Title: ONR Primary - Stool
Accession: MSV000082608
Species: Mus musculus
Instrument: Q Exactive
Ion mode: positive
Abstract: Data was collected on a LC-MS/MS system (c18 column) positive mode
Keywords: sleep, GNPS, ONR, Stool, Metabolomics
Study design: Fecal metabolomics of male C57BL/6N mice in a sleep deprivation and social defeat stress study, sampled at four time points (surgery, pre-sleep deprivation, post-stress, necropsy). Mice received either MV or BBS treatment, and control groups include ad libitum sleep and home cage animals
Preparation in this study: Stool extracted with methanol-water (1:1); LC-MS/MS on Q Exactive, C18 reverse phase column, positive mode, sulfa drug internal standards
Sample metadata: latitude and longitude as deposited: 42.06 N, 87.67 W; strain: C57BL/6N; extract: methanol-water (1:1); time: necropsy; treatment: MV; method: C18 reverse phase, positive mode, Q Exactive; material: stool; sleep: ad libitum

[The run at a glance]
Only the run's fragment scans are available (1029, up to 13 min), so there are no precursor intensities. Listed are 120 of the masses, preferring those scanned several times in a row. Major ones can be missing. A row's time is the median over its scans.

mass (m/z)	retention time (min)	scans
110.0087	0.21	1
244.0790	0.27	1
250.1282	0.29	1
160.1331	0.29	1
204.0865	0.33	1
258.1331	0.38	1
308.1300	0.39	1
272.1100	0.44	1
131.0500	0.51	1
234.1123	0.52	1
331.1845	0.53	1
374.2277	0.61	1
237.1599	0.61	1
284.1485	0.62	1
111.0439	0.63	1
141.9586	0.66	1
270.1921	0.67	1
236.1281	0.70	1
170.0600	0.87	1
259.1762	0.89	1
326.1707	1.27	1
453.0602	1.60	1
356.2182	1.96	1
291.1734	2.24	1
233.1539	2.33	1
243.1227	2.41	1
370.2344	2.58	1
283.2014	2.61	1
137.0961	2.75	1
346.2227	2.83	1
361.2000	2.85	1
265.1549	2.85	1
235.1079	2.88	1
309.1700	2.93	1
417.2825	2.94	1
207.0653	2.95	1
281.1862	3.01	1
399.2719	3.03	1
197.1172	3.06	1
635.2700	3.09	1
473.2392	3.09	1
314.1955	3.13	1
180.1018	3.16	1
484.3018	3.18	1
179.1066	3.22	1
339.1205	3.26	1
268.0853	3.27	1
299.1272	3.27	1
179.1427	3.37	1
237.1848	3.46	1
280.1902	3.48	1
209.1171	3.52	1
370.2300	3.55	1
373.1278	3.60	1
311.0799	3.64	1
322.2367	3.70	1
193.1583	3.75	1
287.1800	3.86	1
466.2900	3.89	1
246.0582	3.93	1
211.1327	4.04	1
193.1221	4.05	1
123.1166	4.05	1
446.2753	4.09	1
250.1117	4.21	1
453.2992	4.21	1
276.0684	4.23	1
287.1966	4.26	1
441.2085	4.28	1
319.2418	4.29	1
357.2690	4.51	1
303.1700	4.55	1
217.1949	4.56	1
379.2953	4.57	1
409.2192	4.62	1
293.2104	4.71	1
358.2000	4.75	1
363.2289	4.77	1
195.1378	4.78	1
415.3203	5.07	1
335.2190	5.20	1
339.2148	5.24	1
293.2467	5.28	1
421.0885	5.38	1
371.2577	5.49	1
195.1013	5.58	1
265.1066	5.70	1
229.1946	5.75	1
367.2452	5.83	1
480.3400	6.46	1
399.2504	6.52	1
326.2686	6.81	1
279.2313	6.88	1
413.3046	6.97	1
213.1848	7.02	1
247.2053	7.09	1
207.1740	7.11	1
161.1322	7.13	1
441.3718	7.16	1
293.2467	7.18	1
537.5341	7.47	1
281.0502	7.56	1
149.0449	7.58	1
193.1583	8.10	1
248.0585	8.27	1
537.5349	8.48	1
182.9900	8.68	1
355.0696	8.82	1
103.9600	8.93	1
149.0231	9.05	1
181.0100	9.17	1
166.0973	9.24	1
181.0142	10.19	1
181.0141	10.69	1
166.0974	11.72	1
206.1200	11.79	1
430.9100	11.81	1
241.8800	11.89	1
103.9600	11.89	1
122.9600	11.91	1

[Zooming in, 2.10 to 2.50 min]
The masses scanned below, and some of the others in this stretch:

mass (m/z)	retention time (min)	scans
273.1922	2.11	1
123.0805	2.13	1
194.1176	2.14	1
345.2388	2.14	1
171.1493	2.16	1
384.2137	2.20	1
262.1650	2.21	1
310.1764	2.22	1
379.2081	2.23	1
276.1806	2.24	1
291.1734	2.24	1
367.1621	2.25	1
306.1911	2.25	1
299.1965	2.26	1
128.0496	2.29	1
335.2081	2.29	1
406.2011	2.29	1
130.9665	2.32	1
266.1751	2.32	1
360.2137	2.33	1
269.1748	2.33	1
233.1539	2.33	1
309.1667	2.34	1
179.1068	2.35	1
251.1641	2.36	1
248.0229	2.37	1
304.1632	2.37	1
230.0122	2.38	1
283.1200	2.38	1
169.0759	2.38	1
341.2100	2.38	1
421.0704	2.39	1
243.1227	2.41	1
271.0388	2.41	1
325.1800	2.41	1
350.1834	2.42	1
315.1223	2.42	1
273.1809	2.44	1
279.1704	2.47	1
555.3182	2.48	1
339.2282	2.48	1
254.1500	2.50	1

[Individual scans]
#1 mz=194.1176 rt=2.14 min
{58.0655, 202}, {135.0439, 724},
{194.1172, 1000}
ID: Tentatively (4-carboxyphenyl)methyl-trimethylazanium, C[N+](C)(C)Cc1ccc(C(=O)O)cc1 or a related isomer (C11H16NO2, [M]+).
Fragment ions:
  194.1172 C11H16NO2+ (precursor)
  135.0439 C8H7O2+
  58.0655 C3H8N+
Ranked candidates for C11H16NO2 [M]+:
  (4-carboxyphenyl)methyl-trimethylazanium, C[N+](C)(C)Cc1ccc(C(=O)O)cc1, p=0.50
  (3-carboxyphenyl)methyl-trimethylazanium, C[N+](C)(C)Cc1cccc(C(=O)O)c1, p=0.06
  none of these, p=0.44

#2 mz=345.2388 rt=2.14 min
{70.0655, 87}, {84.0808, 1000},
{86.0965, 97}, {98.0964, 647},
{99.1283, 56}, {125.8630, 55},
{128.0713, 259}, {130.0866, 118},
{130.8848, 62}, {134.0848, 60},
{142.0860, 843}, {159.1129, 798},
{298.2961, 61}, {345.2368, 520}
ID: Ion formula probably C17H33N2O5+. A better scan would help confirm this.
Fragment ions:
  345.2368 C17H33N2O5+ (precursor)
  159.1129 C7H15N2O2+
  142.0860 C7H12NO2+
  130.0866 C6H12NO2+
  128.0713 C6H10NO2+
  98.0964 C6H12N+
  86.0965 C5H12N+
  84.0808 C5H10N+
  70.0655 C4H8N+
Ranked candidates for C17H32N2O5 [M+H]+:
  NCCCCC(NC(=O)CCCCCCCCCC(=O)O)C(=O)O (in silico), p=0.10
  none of these, p=0.90

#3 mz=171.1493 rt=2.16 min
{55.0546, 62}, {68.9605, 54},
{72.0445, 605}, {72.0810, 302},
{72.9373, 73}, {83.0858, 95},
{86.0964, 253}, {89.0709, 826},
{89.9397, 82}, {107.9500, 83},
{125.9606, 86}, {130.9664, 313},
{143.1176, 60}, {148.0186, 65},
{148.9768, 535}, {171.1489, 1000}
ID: [M+H]+ of C9H18N2O; best candidate, uncertain: 3-Cyclohexyl-1,1-dimethylurea, CN(C)C(=O)NC1CCCCC1.
Fragment ions:
  171.1489 C9H19N2O+ (precursor)
  143.1176 C7H15N2O+
  89.0709 C3H9N2O+
  86.0964 C5H12N+
  83.0858 C6H11+
  72.0810 C4H10N+
  72.0445 C3H6NO+
  55.0546 C4H7+
Ranked candidates for C9H18N2O [M+H]+:
  3-Cyclohexyl-1,1-dimethylurea, CN(C)C(=O)NC1CCCCC1, p=0.58
  none of these, p=0.42

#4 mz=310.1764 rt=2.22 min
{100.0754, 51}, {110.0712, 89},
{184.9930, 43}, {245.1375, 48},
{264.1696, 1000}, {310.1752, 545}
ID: Likely formula C15H23N3O4 ([M+H]+, ion C15H24N3O4+).
Fragment ions:
  310.1752 C15H24N3O4+ (precursor)
  264.1696 C14H22N3O2+
  110.0712 C5H8N3+
  100.0754 C5H10NO+
Ranked candidates for C15H23N3O4 [M+H]+:
  CC(=O)CCCCCCC(=O)NC(Cc1cnc[nH]1)C(=O)O (in silico), p=0.07
  CCCCCCCC(=O)C(=O)NC(Cc1cnc[nH]1)C(=O)O (in silico), p=0.05
  O=CCCCCCCCC(=O)NC(Cc1cnc[nH]1)C(=O)O (in silico), p=0.05
  none of these, p=0.83

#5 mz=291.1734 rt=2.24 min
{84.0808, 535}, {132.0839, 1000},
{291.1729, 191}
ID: Likely formula C13H26N2O3S ([M+H]+, ion C13H27N2O3S+). Class: Carboxylic acids and derivatives. A better scan would help confirm this.
Fragment ions:
  291.1729 C13H27N2O3S+ (precursor)
  132.0839 C6H14NS+
  84.0808 C5H10N+

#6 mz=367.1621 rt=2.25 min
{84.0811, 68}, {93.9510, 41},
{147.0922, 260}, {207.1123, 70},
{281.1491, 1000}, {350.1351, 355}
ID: Ion formula probably C16H23N4O6+. A better scan would help confirm this.
Fragment ions:
  350.1351 C16H20N3O6+
  281.1491 C14H21N2O4+
  207.1123 C11H15N2O2+
  147.0922 C9H11N2+
  84.0811 C5H10N+

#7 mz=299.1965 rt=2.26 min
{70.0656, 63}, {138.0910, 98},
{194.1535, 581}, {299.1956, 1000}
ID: Ion formula probably C15H27N2O4+.
Fragment ions:
  299.1956 C15H27N2O4+ (precursor)
  194.1535 C12H20NO+
  138.0910 C8H12NO+
  70.0656 C4H8N+
Ranked candidates for C15H26N2O4 [M+H]+:
  CCC(=O)C1CC(C(=O)O)NC1C(CC(C)C)NC(C)=O, p=0.34
  none of these, p=0.66

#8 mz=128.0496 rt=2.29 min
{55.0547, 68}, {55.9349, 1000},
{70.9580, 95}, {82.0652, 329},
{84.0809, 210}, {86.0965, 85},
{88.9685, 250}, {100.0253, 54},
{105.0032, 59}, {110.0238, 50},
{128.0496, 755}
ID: Ion formula probably C9H6N+. This ion alone may not settle the call. Some main peaks are unassigned, so the spectrum may be mixed.

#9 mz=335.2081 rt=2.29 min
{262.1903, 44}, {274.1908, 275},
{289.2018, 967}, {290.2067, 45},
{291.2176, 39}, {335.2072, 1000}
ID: Mass differences fit CH2O2 to 289.2018. Formula candidates: C17H27N4O3+ 0.30.

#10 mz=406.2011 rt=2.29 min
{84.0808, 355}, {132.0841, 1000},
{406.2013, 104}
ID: Ion formula probably C17H32N3O6S+.
Fragment ions:
  406.2013 C17H32N3O6S+ (precursor)
  132.0841 C6H14NS+
  84.0808 C5H10N+
Ranked candidates for C17H31N3O6S [M+H]+:
  CSCCC(C(=O)NC(CCC(=O)O)C(=O)NC(C(=O)O)C(C)C)N(C)C (in silico), p=0.11
  none of these, p=0.89

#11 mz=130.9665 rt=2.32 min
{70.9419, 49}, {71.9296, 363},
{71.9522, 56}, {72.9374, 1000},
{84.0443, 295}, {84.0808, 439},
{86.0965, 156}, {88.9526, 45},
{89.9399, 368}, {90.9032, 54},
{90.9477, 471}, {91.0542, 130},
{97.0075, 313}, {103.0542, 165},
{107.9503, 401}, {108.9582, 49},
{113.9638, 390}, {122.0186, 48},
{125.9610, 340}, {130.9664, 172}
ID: Reads as inorganic or metal-containing ion.

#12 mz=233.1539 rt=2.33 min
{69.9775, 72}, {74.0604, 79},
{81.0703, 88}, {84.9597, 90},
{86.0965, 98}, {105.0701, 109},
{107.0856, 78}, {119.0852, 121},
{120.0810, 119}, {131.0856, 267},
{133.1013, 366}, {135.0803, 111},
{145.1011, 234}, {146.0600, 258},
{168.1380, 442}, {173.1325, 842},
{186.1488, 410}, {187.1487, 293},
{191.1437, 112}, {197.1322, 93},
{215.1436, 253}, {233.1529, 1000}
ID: Mass differences fit H2O to 215.1436, C2H2O to 191.1437, CH2O2 to 187.1487, C2H4O2 to 173.1325. By mass alone: 173.1325 C13H17+, 145.1011 C11H13+, 135.0803 C9H11O+, 133.1013 C10H13+, 131.0856 C10H11+, 119.0852 C9H11+, 107.0856 C8H11+, 105.0701 C8H9+, 86.0965 C5H12N+, 81.0703 C6H9+.

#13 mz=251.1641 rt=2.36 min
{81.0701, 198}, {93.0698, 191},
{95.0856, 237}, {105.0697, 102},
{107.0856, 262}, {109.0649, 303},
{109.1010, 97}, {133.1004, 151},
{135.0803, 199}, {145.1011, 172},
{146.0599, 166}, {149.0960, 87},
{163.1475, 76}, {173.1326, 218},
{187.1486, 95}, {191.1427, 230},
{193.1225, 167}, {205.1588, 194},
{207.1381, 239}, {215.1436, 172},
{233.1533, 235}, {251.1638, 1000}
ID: Mass differences fit H2O to 233.1533, 2 H2O to 215.1436, CH2O2 to 205.1588, C2H4O2 to 191.1427. By mass alone: 173.1326 C13H17+, 163.1475 C12H19+, 149.0960 C10H13O+, 145.1011 C11H13+, 135.0803 C9H11O+, 109.1010 C8H13+, 109.0649 C7H9O+, 107.0856 C8H11+, 105.0697 C8H9+, 95.0856 C7H11+, 93.0698 C7H9+, 81.0701 C6H9+.

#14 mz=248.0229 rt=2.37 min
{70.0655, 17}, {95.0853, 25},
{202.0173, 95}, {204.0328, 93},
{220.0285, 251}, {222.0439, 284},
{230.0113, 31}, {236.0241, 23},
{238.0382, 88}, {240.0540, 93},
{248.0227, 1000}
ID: Reads as calcium adduct ion (CaC10H10NO4+).

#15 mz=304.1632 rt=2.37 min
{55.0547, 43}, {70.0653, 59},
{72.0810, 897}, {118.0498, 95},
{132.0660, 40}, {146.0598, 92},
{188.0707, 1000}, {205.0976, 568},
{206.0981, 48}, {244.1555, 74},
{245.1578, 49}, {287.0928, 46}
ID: [M+H]+ of C16H21N3O3; probably Val-trp, CC(C)C(N)C(=O)NC(Cc1c[nH]c2ccccc12)C(=O)O or a near isomer. Class: Carboxylic acids and derivatives.
Fragment ions:
  205.0976 C11H13N2O2+
  188.0707 C11H10NO2+
  146.0598 C9H8NO+
  132.0660 C5H10NO3+
  118.0498 C4H8NO3+
  72.0810 C4H10N+
  70.0653 C4H8N+
  55.0547 C4H7+

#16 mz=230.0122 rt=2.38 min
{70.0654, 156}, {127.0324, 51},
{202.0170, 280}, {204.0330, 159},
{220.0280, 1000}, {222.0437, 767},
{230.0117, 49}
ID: Mass differences fit CO to 202.0170.

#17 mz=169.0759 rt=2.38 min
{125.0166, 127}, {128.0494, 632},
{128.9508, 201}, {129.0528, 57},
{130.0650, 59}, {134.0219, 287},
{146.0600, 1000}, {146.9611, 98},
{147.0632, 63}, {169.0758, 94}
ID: Reads as calcium adduct ion (CaC5H13N4+).

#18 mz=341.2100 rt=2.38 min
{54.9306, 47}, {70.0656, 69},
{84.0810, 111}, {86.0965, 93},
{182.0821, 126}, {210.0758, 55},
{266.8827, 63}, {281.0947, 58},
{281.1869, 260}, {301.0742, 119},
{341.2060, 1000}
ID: By mass alone: 86.0965 C5H12N+, 84.0810 C5H10N+, 70.0656 C4H8N+. Often a marker: 86.0965 (leucine or isoleucine immonium), 84.0810 (lysine or pipecolate immonium), 70.0656 (proline immonium); isomers are possible.

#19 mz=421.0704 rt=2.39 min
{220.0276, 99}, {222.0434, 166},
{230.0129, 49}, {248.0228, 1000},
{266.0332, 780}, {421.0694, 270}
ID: Formula candidates: C18H17N2O8S+ 0.09.

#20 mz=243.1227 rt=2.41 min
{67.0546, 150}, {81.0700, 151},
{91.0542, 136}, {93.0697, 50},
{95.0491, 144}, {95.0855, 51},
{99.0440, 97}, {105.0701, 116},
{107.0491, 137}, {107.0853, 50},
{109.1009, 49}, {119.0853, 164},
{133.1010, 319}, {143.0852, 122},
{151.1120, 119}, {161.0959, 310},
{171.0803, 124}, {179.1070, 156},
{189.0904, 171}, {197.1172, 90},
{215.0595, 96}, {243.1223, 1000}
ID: Ion C12H19O5+; neutral C12H18O5, RDBE 4; structure open.
Fragment ions:
  243.1223 C12H19O5+ (precursor)
  197.1172 C11H17O3+
  189.0904 C12H13O2+
  179.1070 C11H15O2+
  171.0803 C12H11O+
  161.0959 C11H13O+
  151.1120 C10H15O+
  143.0852 C11H11+
  133.1010 C10H13+
  119.0853 C9H11+
  109.1009 C8H13+
  107.0853 C8H11+
  107.0491 C7H7O+
  105.0701 C8H9+
  99.0440 C5H7O2+
  95.0855 C7H11+
  95.0491 C6H7O+
  93.0697 C7H9+
  91.0542 C7H7+
  81.0700 C6H9+
  67.0546 C5H7+

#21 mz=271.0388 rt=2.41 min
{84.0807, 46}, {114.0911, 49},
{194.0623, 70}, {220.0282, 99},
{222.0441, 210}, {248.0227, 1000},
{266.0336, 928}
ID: Reads as metal adduct ion.

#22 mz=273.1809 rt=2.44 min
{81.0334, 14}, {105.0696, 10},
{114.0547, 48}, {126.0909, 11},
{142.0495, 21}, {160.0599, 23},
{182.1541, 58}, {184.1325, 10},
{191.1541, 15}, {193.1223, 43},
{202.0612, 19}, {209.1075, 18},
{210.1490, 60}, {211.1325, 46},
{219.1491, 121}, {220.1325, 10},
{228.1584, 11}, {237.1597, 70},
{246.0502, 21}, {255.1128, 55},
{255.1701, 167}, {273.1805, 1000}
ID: Likely formula C13H24N2O4 ([M+H]+, ion C13H25N2O4+).
Fragment ions:
  273.1805 C13H25N2O4+ (precursor)
  255.1701 C13H23N2O3+
  237.1597 C13H21N2O2+
  228.1584 C12H22NO3+
  220.1325 C13H18NO2+
  219.1491 C13H19N2O+
  211.1325 C12H19O3+
  210.1490 C12H20NO2+
  193.1223 C12H17O2+
  191.1541 C12H19N2+
  184.1325 C10H18NO2+
  182.1541 C11H20NO+
  160.0599 C6H10NO4+
  142.0495 C6H8NO3+
  126.0909 C7H12NO+
  114.0547 C5H8NO2+
  105.0696 C8H9+
  81.0334 C5H5O+

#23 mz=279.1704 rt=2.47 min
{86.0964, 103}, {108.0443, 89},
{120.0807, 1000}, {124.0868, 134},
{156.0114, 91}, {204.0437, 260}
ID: Likely formula C15H22N2O3 ([M+H]+, ion C15H23N2O3+). Class: Carboxylic acids and derivatives.
Fragment ions:
  120.0807 C8H10N+
  108.0443 C6H6NO+
  86.0964 C5H12N+
Ranked candidates for C15H22N2O3 [M+H]+:
  H-Phe-Leu-OH, CC(C)CC(NC(=O)C(N)Cc1ccccc1)C(=O)O, p=0.06
  Phenylalanylisoleucine, CCC(C)C(NC(=O)C(N)Cc1ccccc1)C(=O)O, p=0.04
  none of these, p=0.90

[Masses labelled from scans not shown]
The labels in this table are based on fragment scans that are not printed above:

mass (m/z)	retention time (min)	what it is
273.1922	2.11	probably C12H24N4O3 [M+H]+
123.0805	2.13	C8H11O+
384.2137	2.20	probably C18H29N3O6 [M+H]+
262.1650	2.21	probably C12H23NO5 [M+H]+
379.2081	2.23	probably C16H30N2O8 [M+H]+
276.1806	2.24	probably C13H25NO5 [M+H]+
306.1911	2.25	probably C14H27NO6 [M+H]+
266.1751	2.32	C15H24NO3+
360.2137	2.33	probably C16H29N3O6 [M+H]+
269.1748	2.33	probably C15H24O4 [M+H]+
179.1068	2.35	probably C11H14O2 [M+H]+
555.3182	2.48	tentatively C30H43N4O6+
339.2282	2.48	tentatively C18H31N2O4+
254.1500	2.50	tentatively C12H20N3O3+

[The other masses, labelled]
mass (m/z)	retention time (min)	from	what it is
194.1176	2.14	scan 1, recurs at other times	tentatively (4-carboxyphenyl)methyl-trimethylazanium or an isomer, C11H16NO2 [M]+, usually a lab contaminant (perhaps background, or a peak's tail)
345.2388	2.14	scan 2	tentatively C17H33N2O5+
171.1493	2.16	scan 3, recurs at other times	tentatively 3-Cyclohexyl-1,1-dimethylurea, C9H18N2O [M+H]+ (perhaps background, or a peak's tail)
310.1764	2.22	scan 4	probably C15H23N3O4 [M+H]+
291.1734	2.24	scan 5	probably C13H26N2O3S [M+H]+
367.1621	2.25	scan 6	tentatively C16H23N4O6+
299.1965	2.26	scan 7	tentatively C15H27N2O4+
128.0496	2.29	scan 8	tentatively C9H6N+ (the spectrum may be mixed)
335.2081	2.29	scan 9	unassigned
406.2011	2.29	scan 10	tentatively C17H32N3O6S+
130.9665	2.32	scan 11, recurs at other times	probably an inorganic or metal-containing ion (perhaps background, or a peak's tail)
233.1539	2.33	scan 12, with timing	probably [M+H-2H2O]+ of the molecule that gives 269.1748 (C15H24O4)
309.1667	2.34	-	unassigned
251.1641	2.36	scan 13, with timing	probably [M+H-H2O]+ of the molecule that gives 269.1748 (C15H24O4)
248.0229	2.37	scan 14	probably a calcium adduct ion
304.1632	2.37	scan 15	likely Val-trp or an isomer, C16H21N3O3 [M+H]+
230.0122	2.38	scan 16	unassigned
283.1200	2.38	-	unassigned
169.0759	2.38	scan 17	probably a calcium adduct ion
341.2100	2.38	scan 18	unassigned
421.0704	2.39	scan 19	unassigned
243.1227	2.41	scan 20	C12H19O5+
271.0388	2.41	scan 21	probably a metal adduct ion
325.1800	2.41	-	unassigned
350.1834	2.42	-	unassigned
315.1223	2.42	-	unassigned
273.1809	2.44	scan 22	probably C13H24N2O4 [M+H]+
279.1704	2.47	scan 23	probably C15H22N2O3 [M+H]+

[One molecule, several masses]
- At 2.33 min, 3 masses probably come from one molecule, C15H24O4: 269.1748 [M+H]+, 251.1641 [M+H-H2O]+ and 233.1539 [M+H-2H2O]+.